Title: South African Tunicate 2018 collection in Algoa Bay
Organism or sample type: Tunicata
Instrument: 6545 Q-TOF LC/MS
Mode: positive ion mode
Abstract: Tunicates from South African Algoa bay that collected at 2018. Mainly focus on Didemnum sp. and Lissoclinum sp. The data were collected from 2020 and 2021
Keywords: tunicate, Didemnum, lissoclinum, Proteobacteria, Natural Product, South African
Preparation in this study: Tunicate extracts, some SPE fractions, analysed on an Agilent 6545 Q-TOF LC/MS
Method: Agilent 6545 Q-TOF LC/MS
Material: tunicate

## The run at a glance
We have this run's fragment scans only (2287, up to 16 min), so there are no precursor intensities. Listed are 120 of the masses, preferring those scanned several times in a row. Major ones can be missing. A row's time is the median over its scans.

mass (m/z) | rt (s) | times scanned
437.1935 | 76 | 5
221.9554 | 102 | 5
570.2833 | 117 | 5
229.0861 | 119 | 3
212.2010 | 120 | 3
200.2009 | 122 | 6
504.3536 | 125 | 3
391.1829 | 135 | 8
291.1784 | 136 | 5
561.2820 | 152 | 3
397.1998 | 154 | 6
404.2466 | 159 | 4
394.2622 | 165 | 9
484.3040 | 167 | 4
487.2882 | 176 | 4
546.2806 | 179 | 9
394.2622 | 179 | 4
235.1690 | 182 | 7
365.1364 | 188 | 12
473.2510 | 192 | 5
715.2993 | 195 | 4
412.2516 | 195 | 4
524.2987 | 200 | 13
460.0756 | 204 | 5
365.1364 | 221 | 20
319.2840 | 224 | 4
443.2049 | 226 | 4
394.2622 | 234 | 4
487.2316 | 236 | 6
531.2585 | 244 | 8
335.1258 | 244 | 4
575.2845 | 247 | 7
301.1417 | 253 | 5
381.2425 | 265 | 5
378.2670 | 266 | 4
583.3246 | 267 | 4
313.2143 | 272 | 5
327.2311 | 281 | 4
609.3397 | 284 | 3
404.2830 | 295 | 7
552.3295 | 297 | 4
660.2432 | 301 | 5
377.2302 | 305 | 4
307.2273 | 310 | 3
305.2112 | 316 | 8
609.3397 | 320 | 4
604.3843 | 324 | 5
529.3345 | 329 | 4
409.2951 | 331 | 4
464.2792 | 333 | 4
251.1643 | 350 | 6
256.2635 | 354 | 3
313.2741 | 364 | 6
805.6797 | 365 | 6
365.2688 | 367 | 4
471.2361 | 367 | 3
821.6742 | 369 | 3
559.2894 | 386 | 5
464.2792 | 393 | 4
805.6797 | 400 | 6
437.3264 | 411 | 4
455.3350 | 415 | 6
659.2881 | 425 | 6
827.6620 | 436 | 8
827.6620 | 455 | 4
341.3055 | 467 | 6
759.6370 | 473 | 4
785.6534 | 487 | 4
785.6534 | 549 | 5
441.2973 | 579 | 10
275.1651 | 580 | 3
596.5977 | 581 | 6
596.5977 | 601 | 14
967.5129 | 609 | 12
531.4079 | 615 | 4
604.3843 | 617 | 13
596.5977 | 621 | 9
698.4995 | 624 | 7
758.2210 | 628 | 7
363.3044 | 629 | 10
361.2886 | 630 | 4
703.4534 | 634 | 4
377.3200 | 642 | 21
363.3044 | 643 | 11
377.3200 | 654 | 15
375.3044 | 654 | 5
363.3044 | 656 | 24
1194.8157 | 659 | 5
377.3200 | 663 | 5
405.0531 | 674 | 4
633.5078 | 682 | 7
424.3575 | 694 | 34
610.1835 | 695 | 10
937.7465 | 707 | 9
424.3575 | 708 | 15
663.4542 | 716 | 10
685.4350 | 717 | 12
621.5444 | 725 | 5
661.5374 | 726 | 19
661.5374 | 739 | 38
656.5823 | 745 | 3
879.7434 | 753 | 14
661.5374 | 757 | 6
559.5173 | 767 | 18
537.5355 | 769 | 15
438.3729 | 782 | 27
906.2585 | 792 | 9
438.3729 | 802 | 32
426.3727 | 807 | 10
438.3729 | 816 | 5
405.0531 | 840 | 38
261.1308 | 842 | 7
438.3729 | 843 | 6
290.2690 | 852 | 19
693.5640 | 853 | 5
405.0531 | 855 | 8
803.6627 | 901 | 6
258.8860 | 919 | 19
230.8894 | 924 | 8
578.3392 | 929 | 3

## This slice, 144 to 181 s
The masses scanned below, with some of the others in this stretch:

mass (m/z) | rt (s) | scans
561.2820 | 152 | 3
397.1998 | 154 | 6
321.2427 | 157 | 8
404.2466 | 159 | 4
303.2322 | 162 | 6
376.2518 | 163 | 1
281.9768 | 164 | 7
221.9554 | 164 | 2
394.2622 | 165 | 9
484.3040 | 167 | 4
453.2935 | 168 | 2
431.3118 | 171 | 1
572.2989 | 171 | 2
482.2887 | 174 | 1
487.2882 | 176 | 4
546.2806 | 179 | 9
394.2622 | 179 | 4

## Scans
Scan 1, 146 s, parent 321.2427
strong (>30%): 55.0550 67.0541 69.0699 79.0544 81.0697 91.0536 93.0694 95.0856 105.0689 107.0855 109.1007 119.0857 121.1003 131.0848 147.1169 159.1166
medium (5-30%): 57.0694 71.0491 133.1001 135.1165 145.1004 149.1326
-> Assigned product ions: 107.0855 C8H11+, 95.0856 C7H11+. Composition C20H33O3+; not identified further. Estimated probability 1.00.

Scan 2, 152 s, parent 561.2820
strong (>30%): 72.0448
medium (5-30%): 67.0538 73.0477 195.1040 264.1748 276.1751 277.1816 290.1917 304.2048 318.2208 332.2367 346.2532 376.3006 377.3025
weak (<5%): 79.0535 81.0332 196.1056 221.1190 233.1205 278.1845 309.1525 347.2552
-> By mass alone: 72.0448 C3H6NO+, 67.0538 C5H7+.

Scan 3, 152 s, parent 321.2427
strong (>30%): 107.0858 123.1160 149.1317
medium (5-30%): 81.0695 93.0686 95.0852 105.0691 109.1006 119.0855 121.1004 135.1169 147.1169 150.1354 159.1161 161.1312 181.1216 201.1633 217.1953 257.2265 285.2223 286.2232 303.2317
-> Fragment formulas: 285.2223 C20H29O+, 149.1317 C11H17+, 123.1160 C9H15+, 107.0858 C8H11+. Composition C20H33O3+; not identified further. Estimated probability 1.00. Likely class: Prenol lipids.

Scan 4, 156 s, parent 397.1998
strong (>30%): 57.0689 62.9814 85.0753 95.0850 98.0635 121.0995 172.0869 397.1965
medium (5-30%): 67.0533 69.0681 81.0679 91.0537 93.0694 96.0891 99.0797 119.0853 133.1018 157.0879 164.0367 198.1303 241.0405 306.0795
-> By mass alone: 119.0853 C9H11+, 95.0850 C7H11+, 85.0753 C4H9N2+, 67.0533 C5H7+, 57.0689 C4H9+.

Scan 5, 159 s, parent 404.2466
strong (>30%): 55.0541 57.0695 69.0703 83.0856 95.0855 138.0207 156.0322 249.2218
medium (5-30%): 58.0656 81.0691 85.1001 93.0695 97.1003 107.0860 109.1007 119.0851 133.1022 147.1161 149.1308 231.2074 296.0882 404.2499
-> By mass alone: 95.0855 C7H11+, 83.0856 C6H11+, 69.0703 C5H9+, 57.0695 C4H9+, 55.0541 C4H7+.

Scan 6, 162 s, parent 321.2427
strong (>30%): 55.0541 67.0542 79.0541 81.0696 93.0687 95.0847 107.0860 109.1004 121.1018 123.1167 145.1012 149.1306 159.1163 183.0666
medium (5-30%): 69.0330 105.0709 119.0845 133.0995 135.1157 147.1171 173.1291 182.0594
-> Peaks explained: 159.1163 C12H15+, 123.1167 C9H15+, 109.1004 C8H13+, 81.0696 C6H9+, 67.0542 C5H7+, 55.0541 C4H7+. Composition C20H33O3+; not identified further. Estimated probability 1.00.

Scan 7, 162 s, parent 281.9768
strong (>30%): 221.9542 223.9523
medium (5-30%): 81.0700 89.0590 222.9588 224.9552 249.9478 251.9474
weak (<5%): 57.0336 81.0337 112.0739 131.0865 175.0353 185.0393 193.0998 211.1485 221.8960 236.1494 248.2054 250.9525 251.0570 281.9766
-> Reads as inorganic or metal-containing ion. Estimated probability 0.80.

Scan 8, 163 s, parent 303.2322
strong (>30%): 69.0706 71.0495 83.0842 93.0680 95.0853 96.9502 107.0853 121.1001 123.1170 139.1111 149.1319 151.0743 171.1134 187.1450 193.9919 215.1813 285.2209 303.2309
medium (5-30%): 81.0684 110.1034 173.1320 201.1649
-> Peaks explained: 285.2209 C20H29O+, 121.1001 C9H13+, 69.0706 C5H9+. Composition C20H31O2+; not identified further. Estimated probability 0.99.
Chance of each structure for C20H30O2 [M+H]+: peretinoin, CC(C)=CCCC(C)=CCCC(C)=CC=CC(C)=CC(=O)O, p=0.11; something else, p=0.89

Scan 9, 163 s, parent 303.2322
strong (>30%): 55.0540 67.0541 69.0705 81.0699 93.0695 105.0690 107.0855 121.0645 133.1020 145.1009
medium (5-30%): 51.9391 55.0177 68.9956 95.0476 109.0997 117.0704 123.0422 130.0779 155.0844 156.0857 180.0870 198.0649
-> Fragment formulas: 105.0690 C8H9+, 69.0705 C5H9+, 67.0541 C5H7+, 55.0540 C4H7+. Composition C20H31O2+; not identified further. Estimated probability 1.00.

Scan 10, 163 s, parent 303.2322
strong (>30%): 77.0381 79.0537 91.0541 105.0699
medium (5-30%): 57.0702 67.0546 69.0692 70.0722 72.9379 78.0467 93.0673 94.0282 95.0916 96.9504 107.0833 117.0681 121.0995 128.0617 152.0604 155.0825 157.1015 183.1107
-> Peaks explained: 105.0699 C8H9+, 91.0541 C7H7+, 79.0537 C6H7+, 77.0381 C6H5+. Composition C20H31O2+; not identified further. Estimated probability 1.00.

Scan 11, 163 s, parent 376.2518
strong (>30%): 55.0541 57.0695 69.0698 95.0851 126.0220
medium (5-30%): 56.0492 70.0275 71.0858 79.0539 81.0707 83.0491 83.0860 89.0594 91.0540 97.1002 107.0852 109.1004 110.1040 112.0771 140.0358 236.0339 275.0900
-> Assigned product ions: 126.0220 C2H8NO3S+, 95.0851 C7H11+, 69.0698 C5H9+, 55.0541 C4H7+. Likely the lipid FA 17:1 amide of taurine (C19H37NO4S, [M+H]+). Estimated probability 0.74.

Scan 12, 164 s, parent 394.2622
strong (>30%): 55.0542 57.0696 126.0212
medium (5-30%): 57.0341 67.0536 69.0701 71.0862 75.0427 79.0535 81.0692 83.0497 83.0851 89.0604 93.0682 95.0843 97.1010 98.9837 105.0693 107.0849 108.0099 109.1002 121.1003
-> Fragments: 126.0212 C2H8NO3S+, 69.0701 C5H9+, 57.0696 C4H9+, 55.0542 C4H7+. Ion C19H40NO5S+, likely [M+H]+ of C19H39NO5S; structure open. Estimated probability 0.96.

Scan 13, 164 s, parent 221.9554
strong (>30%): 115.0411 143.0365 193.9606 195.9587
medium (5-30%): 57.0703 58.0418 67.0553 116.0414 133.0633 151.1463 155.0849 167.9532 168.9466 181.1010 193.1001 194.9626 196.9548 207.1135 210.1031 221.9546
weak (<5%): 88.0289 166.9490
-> Mass differences fit CO to 193.9606. Fragments: 193.9606 C8H5BrN+, 166.9490 C7H4Br+. Tentative composition C9H5BrNO+. Estimated probability 0.63.

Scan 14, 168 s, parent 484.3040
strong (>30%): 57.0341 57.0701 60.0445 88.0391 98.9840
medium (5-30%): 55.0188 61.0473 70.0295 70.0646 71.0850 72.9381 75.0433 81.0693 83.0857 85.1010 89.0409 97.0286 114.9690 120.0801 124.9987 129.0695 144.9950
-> Peaks explained: 98.9840 H4O4P+, 88.0391 C3H6NO2+, 60.0445 C2H6NO+, 57.0701 C4H9+. Likely the lipid LPS O-16:0 (C22H46NO8P, [M+H]+). Estimated probability 0.85.

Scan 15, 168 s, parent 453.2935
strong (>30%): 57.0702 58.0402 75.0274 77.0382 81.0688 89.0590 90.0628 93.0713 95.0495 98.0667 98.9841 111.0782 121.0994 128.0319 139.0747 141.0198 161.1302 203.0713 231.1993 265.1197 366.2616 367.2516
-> Tentative composition C22H42N2NaO6+. This ion alone may not settle the call. Estimated probability 0.74.

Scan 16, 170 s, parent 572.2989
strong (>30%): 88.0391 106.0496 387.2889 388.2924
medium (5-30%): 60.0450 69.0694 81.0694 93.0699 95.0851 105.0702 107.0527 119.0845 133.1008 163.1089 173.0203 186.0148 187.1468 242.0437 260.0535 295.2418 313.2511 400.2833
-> Fragment formulas: 387.2889 C25H39O3+, 106.0496 C3H8NO3+, 88.0391 C3H6NO2+. Likely the lipid LPS 22:5 (C28H46NO9P, [M+H]+). Estimated probability 0.74.

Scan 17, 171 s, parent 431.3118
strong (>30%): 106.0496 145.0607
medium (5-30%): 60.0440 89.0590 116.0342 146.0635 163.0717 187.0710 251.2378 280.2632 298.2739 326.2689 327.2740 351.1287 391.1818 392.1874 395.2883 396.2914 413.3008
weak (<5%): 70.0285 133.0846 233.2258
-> Fragment formulas: 326.2689 C19H36NO3+, 145.0607 C5H9N2O3+, 106.0496 C3H8NO3+. Ion C22H43N2O6+, likely [M+H]+ of C22H42N2O6; structure open. Estimated probability 0.94. Likely class: Carboxylic acids and derivatives.
Chance of each structure for C22H42N2O6 [M+H]+: N-3-hydroxy-13-methyl-hexadecanoyl glycyl-serine, CC(C)CCCCCCCCCCCC(O)CC(=O)NCC(=O)NC(CO)C(=O)O, p=0.46; CCCCCCCCCCCCCCC(O)CC(=O)NCC(=O)NC(CO)C(=O)O (in silico), p=0.04; something else, p=0.50

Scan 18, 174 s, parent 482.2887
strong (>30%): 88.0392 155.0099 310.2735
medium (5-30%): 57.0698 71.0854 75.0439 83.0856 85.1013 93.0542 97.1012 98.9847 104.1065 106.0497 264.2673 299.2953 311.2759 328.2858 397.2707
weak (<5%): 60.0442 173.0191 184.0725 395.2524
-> Ranked ion formulas (unconfirmed): C22H45NO8P+ 0.86. If right, neutral C22H44NO8P, [M+H]+. Under C22H45NO8P+: fragment formulas: 310.2735 C19H36NO2+, 155.0099 C3H8O5P+, 106.0497 C3H8NO3+, 88.0392 C3H6NO2+.

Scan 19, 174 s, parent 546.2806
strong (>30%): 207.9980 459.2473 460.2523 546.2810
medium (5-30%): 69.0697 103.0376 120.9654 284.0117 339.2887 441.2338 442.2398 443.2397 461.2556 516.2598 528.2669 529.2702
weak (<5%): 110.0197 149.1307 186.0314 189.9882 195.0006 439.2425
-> Lipid LPS 18:1 (C24H46NO9P, [M+Na]+); chains and positions are not fixed. Estimated probability 0.90.

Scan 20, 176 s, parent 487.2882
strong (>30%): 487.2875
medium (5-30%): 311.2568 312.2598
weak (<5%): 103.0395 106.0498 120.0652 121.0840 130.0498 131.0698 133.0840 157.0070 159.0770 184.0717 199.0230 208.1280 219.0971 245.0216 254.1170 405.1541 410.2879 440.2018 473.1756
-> Mass differences fit C6H8O6 to 311.2568. By mass alone: 130.0498 C5H8NO3+, 120.0652 C4H10NO3+, 106.0498 C3H8NO3+, 103.0395 C4H7O3+.

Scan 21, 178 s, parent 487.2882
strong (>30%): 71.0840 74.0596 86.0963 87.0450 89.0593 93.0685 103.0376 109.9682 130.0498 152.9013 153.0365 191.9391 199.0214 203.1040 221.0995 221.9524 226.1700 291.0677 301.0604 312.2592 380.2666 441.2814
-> Mass differences fit CH2O2 to 441.2814. By mass alone: 130.0498 C5H8NO3+, 89.0593 C4H9O2+, 86.0963 C5H12N+, 74.0596 C3H8NO+. Possible markers: 89.0593 (polyethylene glycol unit), 86.0963 (leucine or isoleucine immonium).

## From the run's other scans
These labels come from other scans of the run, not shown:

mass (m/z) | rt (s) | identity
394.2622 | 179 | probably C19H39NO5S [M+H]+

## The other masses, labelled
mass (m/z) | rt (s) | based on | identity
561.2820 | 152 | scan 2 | unassigned
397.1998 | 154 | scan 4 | unassigned
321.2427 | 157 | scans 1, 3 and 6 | C20H33O3+
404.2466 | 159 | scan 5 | unassigned
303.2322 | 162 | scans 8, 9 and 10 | C20H31O2+
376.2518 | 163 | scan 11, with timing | likely FA 17:1 amide of taurine, C19H37NO4S [M+H]+, though it may just be [M+H-H2O]+ of the molecule that gives 394.2622 (C19H39NO5S)
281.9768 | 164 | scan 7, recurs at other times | probably an inorganic or metal-containing ion (perhaps background, or a peak's tail)
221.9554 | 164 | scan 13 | tentatively C9H5BrNO+
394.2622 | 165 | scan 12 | probably C19H39NO5S [M+H]+
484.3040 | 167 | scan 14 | likely LPS O-16:0, C22H46NO8P [M+H]+
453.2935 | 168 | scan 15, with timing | probably [M+Na]+ of the molecule that gives 431.3118 (C22H42N2O6)
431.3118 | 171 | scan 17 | probably C22H42N2O6 [M+H]+
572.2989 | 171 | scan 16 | likely LPS 22:5, C28H46NO9P [M+H]+
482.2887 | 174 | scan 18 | unassigned
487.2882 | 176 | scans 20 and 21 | unassigned
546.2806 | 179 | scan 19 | LPS 18:1, C24H46NO9P [M+Na]+

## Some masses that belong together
- At 171 s, 2 masses probably come from one molecule, C22H42N2O6: 431.3118 [M+H]+ and 453.2935 [M+Na]+.